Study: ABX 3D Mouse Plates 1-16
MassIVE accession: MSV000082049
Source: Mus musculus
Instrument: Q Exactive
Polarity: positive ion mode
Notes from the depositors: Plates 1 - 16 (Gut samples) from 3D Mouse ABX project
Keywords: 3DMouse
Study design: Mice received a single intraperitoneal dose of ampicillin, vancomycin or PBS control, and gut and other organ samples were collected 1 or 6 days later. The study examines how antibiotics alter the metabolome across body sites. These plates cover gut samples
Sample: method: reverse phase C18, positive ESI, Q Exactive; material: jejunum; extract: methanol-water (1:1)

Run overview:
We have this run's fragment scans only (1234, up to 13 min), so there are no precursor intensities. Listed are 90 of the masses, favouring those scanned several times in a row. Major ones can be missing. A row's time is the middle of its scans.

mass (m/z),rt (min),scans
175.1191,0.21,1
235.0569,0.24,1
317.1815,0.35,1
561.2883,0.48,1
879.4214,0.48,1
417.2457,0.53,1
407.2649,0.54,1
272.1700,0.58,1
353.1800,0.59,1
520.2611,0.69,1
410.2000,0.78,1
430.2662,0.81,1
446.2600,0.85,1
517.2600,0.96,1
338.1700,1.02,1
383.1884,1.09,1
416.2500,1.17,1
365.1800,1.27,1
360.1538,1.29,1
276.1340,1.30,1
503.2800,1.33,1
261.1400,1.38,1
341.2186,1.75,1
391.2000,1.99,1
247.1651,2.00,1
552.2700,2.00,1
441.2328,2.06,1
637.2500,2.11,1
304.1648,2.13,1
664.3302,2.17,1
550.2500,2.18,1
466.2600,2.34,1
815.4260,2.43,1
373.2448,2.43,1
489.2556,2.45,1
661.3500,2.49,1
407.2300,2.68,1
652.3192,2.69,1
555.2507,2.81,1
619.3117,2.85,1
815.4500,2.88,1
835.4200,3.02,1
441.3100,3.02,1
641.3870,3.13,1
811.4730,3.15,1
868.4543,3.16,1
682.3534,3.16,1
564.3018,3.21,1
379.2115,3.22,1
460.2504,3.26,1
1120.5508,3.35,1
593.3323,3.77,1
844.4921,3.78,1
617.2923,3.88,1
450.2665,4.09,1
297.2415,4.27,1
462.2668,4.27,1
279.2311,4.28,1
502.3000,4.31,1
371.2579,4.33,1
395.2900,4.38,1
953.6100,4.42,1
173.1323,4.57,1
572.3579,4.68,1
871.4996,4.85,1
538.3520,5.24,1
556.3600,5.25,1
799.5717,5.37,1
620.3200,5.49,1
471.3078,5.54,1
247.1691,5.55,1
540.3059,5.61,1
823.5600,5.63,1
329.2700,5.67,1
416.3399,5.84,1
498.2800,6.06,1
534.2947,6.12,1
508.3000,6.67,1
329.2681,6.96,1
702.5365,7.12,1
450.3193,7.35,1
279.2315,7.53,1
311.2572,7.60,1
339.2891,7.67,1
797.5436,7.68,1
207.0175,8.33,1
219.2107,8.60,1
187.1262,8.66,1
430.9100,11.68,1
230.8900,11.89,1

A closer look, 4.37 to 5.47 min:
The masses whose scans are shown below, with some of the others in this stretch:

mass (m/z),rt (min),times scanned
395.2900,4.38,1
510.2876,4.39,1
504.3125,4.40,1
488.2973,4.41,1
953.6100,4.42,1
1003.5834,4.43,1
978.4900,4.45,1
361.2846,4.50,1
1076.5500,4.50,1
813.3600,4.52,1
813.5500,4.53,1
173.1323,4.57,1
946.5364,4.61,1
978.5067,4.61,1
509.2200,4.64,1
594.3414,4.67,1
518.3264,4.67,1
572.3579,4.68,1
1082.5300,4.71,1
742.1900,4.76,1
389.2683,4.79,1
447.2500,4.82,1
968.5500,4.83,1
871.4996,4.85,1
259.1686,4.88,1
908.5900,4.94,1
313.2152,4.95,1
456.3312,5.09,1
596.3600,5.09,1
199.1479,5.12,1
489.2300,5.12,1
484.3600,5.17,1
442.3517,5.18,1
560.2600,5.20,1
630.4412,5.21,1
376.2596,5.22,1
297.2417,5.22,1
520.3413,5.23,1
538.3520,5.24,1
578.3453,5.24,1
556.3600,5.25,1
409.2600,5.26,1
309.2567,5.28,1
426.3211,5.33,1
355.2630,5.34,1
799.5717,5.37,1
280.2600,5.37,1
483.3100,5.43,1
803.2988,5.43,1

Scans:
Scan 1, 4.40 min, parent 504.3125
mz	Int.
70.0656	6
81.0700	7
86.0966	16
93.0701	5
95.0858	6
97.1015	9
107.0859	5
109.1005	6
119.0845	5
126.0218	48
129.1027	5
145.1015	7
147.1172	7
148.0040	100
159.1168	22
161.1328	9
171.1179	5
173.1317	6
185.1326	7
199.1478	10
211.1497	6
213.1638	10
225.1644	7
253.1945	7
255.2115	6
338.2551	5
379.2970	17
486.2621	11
By mass alone: 173.1317 C13H17+, 161.1328 C12H17+, 159.1168 C12H15+, 147.1172 C11H15+, 145.1015 C11H13+, 109.1005 C8H13+, 107.0859 C8H11+, 97.1015 C7H13+, 95.0858 C7H11+, 93.0701 C7H9+, 86.0966 C5H12N+, 81.0700 C6H9+, 70.0656 C4H8N+. Possible markers: 86.0966 (leucine or isoleucine immonium). Formula: undetermined. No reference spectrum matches.

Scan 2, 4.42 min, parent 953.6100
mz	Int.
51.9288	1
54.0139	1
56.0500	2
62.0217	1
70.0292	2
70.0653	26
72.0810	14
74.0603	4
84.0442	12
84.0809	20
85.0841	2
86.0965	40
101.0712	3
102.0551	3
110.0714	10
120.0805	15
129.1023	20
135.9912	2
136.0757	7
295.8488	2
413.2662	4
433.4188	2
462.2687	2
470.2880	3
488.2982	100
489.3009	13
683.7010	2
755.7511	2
By mass alone: 136.0757 C8H10NO+, 120.0805 C8H10N+, 110.0714 C5H8N3+, 86.0965 C5H12N+, 84.0809 C5H10N+, 84.0442 C4H6NO+, 72.0810 C4H10N+, 70.0653 C4H8N+. Possible markers: 86.0965 (leucine or isoleucine immonium), 84.0809 (lysine or pipecolate immonium), 70.0653 (proline immonium). Formula: undetermined. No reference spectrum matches.

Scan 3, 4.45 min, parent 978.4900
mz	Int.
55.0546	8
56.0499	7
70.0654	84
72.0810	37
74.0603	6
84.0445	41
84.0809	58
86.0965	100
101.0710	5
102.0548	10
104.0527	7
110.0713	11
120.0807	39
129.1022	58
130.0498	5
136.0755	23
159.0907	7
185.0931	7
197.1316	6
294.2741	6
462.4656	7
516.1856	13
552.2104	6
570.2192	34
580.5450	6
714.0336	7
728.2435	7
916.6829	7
By mass alone: 136.0755 C8H10NO+, 130.0498 C5H8NO3+, 120.0807 C8H10N+, 110.0713 C5H8N3+, 102.0548 C4H8NO2+, 101.0710 C4H9N2O+, 86.0965 C5H12N+, 84.0809 C5H10N+, 84.0445 C4H6NO+, 74.0603 C3H8NO+, 72.0810 C4H10N+, 70.0654 C4H8N+, 56.0499 C3H6N+, 55.0546 C4H7+. Possible markers: 136.0755 (tyrosine immonium), 120.0807 (phenylalanine immonium), 86.0965 (leucine or isoleucine immonium). Formula: undetermined. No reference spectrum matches.

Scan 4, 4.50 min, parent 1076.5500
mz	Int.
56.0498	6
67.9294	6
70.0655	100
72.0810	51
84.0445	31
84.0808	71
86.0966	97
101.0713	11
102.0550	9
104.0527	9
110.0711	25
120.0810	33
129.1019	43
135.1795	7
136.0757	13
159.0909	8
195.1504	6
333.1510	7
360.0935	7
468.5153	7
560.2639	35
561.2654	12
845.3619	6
By mass alone: 136.0757 C8H10NO+, 120.0810 C8H10N+, 110.0711 C5H8N3+, 102.0550 C4H8NO2+, 101.0713 C4H9N2O+, 86.0966 C5H12N+, 84.0808 C5H10N+, 84.0445 C4H6NO+, 72.0810 C4H10N+, 70.0655 C4H8N+, 56.0498 C3H6N+. Possible markers: 120.0810 (phenylalanine immonium), 110.0711 (histidine immonium), 86.0966 (leucine or isoleucine immonium). Formula: undetermined. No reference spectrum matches.

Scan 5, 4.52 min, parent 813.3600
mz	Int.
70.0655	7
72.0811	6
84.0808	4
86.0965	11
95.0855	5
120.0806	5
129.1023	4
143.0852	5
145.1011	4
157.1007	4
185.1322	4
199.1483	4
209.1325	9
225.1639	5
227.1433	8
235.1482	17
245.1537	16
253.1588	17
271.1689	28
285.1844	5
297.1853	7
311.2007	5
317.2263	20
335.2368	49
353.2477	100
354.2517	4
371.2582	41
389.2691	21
By mass alone: 86.0965 C5H12N+, 72.0811 C4H10N+, 70.0655 C4H8N+. Formula: undetermined. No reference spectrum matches.

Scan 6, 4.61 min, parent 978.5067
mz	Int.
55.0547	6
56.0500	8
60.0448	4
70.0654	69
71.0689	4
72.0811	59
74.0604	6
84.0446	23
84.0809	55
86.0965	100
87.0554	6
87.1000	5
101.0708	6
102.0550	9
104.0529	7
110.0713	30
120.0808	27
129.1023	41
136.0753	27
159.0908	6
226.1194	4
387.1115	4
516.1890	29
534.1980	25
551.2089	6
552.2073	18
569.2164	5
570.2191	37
By mass alone: 120.0808 C8H10N+, 110.0713 C5H8N3+, 102.0550 C4H8NO2+, 101.0708 C4H9N2O+, 87.0554 C3H7N2O+, 86.0965 C5H12N+, 84.0809 C5H10N+, 84.0446 C4H6NO+, 74.0604 C3H8NO+, 72.0811 C4H10N+, 70.0654 C4H8N+, 56.0500 C3H6N+, 55.0547 C4H7+. Possible markers: 120.0808 (phenylalanine immonium), 110.0713 (histidine immonium), 86.0965 (leucine or isoleucine immonium). Formula: undetermined. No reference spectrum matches.

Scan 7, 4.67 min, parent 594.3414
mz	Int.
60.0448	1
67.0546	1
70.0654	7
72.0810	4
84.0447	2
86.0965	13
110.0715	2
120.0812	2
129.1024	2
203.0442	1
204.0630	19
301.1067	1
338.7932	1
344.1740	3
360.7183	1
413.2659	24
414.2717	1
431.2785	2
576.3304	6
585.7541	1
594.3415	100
[M+Na]+ of C33H49NO7; probably Tyr-CA, CC(CCC(=O)NC(Cc1ccc(O)cc1)C(=O)O)C1CCC2C3C(O)CC4CC(O)CCC4(C)C3CC(O)C12C or a near isomer. Likely class: Steroids and steroid derivatives. A better scan would help confirm this.
Chance of each structure for C33H49NO7 [M+Na]+: Tyr-CA, CC(CCC(=O)NC(Cc1ccc(O)cc1)C(=O)O)C1CCC2C3C(O)CC4CC(O)CCC4(C)C3CC(O)C12C, p=0.21 | CC(CCC(=O)NC(Cc1ccc(O)cc1)C(=O)O)C1C(O)CC2C3C(O)CC4CC(O)CCC4(C)C3CCC21C (in silico), p=0.04 | none of these, p=0.75
Peaks: 60.0448 C2H6NO+ | 67.0546 C5H7+ | 70.0654 C4H8N+ | 72.0810 C4H10N+ | 84.0447 C4H6NO+ | 86.0965 C5H12N+ | 120.0812 C8H10N+ | 204.0630 C9H11NNaO3+ | 301.1067 C17H17O5+ | 344.1740 C22H25NaO2+• | 413.2659 C24H38NaO4+ | 576.3304 C33H47NNaO6+ (loss of H2O) | 594.3415 C33H49NNaO7+ precursor

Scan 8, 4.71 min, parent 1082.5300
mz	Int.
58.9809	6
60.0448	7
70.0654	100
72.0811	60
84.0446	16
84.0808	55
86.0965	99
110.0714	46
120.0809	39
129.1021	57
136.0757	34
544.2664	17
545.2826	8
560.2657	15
By mass alone: 136.0757 C8H10NO+, 120.0809 C8H10N+, 110.0714 C5H8N3+, 86.0965 C5H12N+, 84.0808 C5H10N+, 84.0446 C4H6NO+, 72.0811 C4H10N+, 70.0654 C4H8N+, 60.0448 C2H6NO+. Possible markers: 136.0757 (tyrosine immonium), 120.0809 (phenylalanine immonium), 110.0714 (histidine immonium). Formula: undetermined. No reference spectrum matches.

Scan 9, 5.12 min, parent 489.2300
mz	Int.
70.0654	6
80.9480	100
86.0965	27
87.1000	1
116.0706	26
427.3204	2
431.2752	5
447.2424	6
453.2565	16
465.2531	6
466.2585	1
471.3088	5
By mass alone: 116.0706 C5H10NO2+, 86.0965 C5H12N+, 70.0654 C4H8N+. Possible markers: 86.0965 (leucine or isoleucine immonium). Formula: undetermined. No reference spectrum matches.

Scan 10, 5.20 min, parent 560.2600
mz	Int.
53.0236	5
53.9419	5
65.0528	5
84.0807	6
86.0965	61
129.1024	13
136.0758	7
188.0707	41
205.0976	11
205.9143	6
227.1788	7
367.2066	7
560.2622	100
By mass alone: 136.0758 C8H10NO+, 86.0965 C5H12N+, 84.0807 C5H10N+. Possible markers: 86.0965 (leucine or isoleucine immonium). Ranked ion formulas (unconfirmed): C28H38N3O9+, score 0.19. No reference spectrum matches.

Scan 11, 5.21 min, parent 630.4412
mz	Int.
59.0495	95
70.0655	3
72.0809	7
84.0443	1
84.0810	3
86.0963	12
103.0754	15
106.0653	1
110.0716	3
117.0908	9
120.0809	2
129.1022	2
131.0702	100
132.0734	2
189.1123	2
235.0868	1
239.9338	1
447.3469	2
Best ion formula, uncertain: C30H64NO12+.
Chance of each structure for C30H60O12 [M+NH4]+: CC(O)COC(C)COC(C)COC(C)COC(C)COC(C)COC(C)COC(C)COC(C)COC(C)C(=O)O (in silico), p=0.07 | CC(O)COC(C)COC(C)COC(C)COC(C)COC(C)COC(C)COC(C)COC(C)COCCC(=O)O, p=0.04 | none of these, p=0.89
Peaks: 59.0495 C3H7O+ | 103.0754 C5H11O2+ | 117.0908 C6H13O2+ | 131.0702 C6H11O3+

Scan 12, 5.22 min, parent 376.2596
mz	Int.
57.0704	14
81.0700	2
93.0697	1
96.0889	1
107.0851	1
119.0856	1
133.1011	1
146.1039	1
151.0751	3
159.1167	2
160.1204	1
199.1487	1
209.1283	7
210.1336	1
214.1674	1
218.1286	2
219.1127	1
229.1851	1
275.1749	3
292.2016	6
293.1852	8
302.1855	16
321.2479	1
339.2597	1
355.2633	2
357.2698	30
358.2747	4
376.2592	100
Best ion formula, uncertain: C21H34N3O3+.
Peaks: 57.0704 C4H9+ | 81.0700 C6H9+ | 93.0697 C7H9+ | 151.0751 C9H11O2+ | 159.1167 C12H15+ | 209.1283 C11H17N2O2+ | 218.1286 C12H16N3O+ | 275.1749 C16H23N2O2+ | 292.2016 C16H26N3O2+ (loss of C5H8O) | 293.1852 C16H25N2O3+ (loss of C5H9N) | 302.1855 C17H24N3O2+ (loss of C4H10O) | 376.2592 C21H34N3O3+ precursor

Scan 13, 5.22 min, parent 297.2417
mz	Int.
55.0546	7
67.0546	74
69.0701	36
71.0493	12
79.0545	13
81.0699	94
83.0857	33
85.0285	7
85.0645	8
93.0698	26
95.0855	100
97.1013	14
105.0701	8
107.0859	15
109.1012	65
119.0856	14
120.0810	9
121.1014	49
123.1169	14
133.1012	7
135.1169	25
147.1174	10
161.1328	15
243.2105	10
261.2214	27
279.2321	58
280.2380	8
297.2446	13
A weak lead: FA 18:1;O2, C18H34O4, [M+H-H2O]+.
Peaks: 55.0546 C4H7+ | 67.0546 C5H7+ | 69.0701 C5H9+ | 71.0493 C4H7O+ | 79.0545 C6H7+ | 81.0699 C6H9+ | 83.0857 C6H11+ | 85.0285 C4H5O2+ | 85.0645 C5H9O+ | 93.0698 C7H9+ | 95.0855 C7H11+ | 97.1013 C7H13+ | 105.0701 C8H9+ | 107.0859 C8H11+ | 109.1012 C8H13+ | 119.0856 C9H11+ | 121.1014 C9H13+ | 123.1169 C9H15+ | 133.1012 C10H13+ | 135.1169 C10H15+ | 147.1174 C11H15+ | 161.1328 C12H17+ | 243.2105 C18H27+ (loss of 3 H2O) | 261.2214 C18H29O+ (loss of 2 H2O) | 279.2321 C18H31O2+ (loss of H2O) | 297.2446 C18H33O3+ precursor

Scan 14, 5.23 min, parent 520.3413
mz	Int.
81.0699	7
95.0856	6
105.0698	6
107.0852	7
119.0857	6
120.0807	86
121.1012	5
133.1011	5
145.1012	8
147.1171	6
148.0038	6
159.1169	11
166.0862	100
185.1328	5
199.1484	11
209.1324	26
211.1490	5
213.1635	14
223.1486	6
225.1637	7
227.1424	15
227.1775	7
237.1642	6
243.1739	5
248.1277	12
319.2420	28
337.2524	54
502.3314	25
Likely Phe-CA, CC(CCC(=O)NC(Cc1ccccc1)C(=O)O)C1CCC2C3C(O)CC4CC(O)CCC4(C)C3CC(O)C12C (C33H49NO6, [M+H-2H2O]+). Likely class: Steroids and steroid derivatives.
Chance of each structure for C33H49NO6 [M+H-2H2O]+: Phe-CA, CC(CCC(=O)NC(Cc1ccccc1)C(=O)O)C1CCC2C3C(O)CC4CC(O)CCC4(C)C3CC(O)C12C, p=0.86 | none of these, p=0.14
Peaks: 81.0699 C6H9+ | 95.0856 C7H11+ | 105.0698 C8H9+ | 107.0852 C8H11+ | 119.0857 C9H11+ | 120.0807 C8H10N+ phenylalanine immonium | 121.1012 C9H13+ | 133.1011 C10H13+ | 145.1012 C11H13+ | 147.1171 C11H15+ | 159.1169 C12H15+ | 166.0862 C9H12NO2+ (*NC(Cc1ccccc1)C(=O)O) | 185.1328 C14H17+ | 199.1484 C15H19+ | 209.1324 C16H17+ | 211.1490 C16H19+ | 213.1635 C16H21+ | 223.1486 C17H19+ | 225.1637 C17H21+ | 227.1424 C16H19O+ | 237.1642 C18H21+ | 243.1739 C17H23O+ | 248.1277 C14H18NO3+ (*C(C)CCC(=O)NC(Cc1ccccc1)C(=O)O) | 319.2420 C24H31+ | 337.2524 C24H33O+ | 502.3314 C33H44NO3+ (loss of H2O)

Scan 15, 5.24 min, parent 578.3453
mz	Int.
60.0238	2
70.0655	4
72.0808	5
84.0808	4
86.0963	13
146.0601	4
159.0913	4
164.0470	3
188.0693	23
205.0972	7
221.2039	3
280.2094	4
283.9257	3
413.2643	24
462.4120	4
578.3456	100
[M+Na]+ of C33H49NO6; probably Phe-CA, CC(CCC(=O)NC(Cc1ccccc1)C(=O)O)C1CCC2C3C(O)CC4CC(O)CCC4(C)C3CC(O)C12C or a near isomer. Likely class: Steroids and steroid derivatives.
Peaks: 70.0655 C4H8N+ | 72.0808 C4H10N+ | 84.0808 C5H10N+ | 86.0963 C5H12N+ | 146.0601 C9H8NO+ | 164.0470 C10H7NNa+ | 413.2643 C24H38NaO4+ | 578.3456 C33H49NNaO6+ precursor

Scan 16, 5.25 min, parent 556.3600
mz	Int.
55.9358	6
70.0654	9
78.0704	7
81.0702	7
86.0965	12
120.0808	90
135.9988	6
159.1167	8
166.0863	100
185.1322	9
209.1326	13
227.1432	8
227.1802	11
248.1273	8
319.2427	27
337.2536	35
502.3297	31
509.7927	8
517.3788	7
Tentatively Phe-CA, CC(CCC(=O)NC(Cc1ccccc1)C(=O)O)C1CCC2C3C(O)CC4CC(O)CCC4(C)C3CC(O)C12C (C33H49NO6, [M+H]+). Likely class: Steroids and steroid derivatives.
Chance of each structure for C33H49NO6 [M+H]+: Phe-CA, CC(CCC(=O)NC(Cc1ccccc1)C(=O)O)C1CCC2C3C(O)CC4CC(O)CCC4(C)C3CC(O)C12C, p=0.52 | none of these, p=0.48
Peaks: 70.0654 C4H8N+ | 81.0702 C6H9+ | 86.0965 C5H12N+ | 120.0808 C8H10N+ | 159.1167 C12H15+ | 166.0863 C9H12NO2+ | 185.1322 C14H17+ | 209.1326 C16H17+ | 227.1432 C16H19O+ | 227.1802 C17H23+ | 248.1273 C14H18NO3+ | 319.2427 C24H31+ | 337.2536 C24H33O+ | 502.3297 C33H44NO3+ (loss of 3 H2O)

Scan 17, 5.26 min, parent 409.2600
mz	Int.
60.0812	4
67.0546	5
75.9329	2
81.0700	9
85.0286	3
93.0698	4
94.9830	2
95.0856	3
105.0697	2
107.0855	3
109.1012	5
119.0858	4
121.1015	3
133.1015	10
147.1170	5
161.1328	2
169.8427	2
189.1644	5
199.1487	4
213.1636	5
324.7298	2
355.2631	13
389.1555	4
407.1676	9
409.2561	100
By mass alone: 161.1328 C12H17+, 147.1170 C11H15+, 133.1015 C10H13+, 121.1015 C9H13+, 119.0858 C9H11+, 109.1012 C8H13+, 107.0855 C8H11+, 105.0697 C8H9+, 95.0856 C7H11+, 93.0698 C7H9+, 85.0286 C4H5O2+, 81.0700 C6H9+, 67.0546 C5H7+, 60.0812 C3H10N+. Possible markers: 85.0286 (the acylcarnitine marker). Formula: undetermined. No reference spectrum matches.

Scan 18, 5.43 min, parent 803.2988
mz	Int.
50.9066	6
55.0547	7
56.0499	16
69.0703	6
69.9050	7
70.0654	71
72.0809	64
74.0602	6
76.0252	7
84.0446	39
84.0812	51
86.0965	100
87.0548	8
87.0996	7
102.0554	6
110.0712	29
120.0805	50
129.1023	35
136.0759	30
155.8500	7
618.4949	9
By mass alone: 136.0759 C8H10NO+, 120.0805 C8H10N+, 110.0712 C5H8N3+, 102.0554 C4H8NO2+, 87.0548 C3H7N2O+, 86.0965 C5H12N+, 84.0812 C5H10N+, 84.0446 C4H6NO+, 74.0602 C3H8NO+, 72.0809 C4H10N+, 70.0654 C4H8N+, 69.0703 C5H9+, 56.0499 C3H6N+, 55.0547 C4H7+. Possible markers: 136.0759 (tyrosine immonium), 120.0805 (phenylalanine immonium), 110.0712 (histidine immonium). Formula: undetermined. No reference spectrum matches.

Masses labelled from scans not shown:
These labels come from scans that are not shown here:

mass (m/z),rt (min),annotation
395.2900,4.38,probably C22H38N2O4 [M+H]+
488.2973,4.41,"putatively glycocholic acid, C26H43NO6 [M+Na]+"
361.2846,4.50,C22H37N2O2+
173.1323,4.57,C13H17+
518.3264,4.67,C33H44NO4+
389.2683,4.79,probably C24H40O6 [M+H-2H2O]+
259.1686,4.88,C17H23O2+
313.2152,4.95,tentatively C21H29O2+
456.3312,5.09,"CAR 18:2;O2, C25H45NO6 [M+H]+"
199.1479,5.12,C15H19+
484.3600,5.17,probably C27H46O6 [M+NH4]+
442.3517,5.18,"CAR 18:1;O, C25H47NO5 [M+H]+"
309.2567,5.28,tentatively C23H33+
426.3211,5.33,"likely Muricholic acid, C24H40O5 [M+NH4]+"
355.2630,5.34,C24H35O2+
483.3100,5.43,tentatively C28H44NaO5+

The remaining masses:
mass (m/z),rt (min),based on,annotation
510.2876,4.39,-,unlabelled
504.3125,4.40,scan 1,unlabelled
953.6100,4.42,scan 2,unlabelled
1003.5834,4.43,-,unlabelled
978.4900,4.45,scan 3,unlabelled
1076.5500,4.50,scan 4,unlabelled
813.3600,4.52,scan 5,unlabelled
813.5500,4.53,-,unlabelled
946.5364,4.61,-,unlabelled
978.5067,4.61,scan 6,unlabelled
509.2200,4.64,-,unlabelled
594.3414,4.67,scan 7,"likely Tyr-CA or an isomer, C33H49NO7 [M+Na]+"
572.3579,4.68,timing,probably [M+H]+ of the molecule that gives 594.3414 (likely Tyr-CA or an isomer)
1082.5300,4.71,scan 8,unlabelled
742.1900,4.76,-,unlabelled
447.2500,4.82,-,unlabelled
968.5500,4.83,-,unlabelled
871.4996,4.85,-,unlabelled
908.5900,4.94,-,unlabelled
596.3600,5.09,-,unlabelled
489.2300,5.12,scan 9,unlabelled
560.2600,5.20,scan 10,unlabelled
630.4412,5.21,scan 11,tentatively C30H64NO12+
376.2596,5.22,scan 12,tentatively C21H34N3O3+
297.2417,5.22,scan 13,"tentatively FA 18:1;O2, C18H34O4 [M+H-H2O]+"
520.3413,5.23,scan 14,"likely Phe-CA, C33H49NO6 [M+H-2H2O]+"
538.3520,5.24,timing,probably [M+H-H2O]+ of the molecule that gives 520.3413 (likely Phe-CA)
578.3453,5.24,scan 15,"likely Phe-CA or an isomer, C33H49NO6 [M+Na]+"
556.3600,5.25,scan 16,"tentatively Phe-CA, C33H49NO6 [M+H]+"
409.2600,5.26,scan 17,unlabelled
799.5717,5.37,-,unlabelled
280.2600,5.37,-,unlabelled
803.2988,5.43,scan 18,unlabelled

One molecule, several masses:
- At 4.67 min, 2 masses probably come from one molecule, likely Tyr-CA or an isomer (C33H49NO7): 594.3414 [M+Na]+ and 572.3579 [M+H]+.
- At 5.23 min, 2 masses probably come from one molecule, likely Phe-CA (C33H49NO6): 520.3413 [M+H-2H2O]+ and 538.3520 [M+H-H2O]+.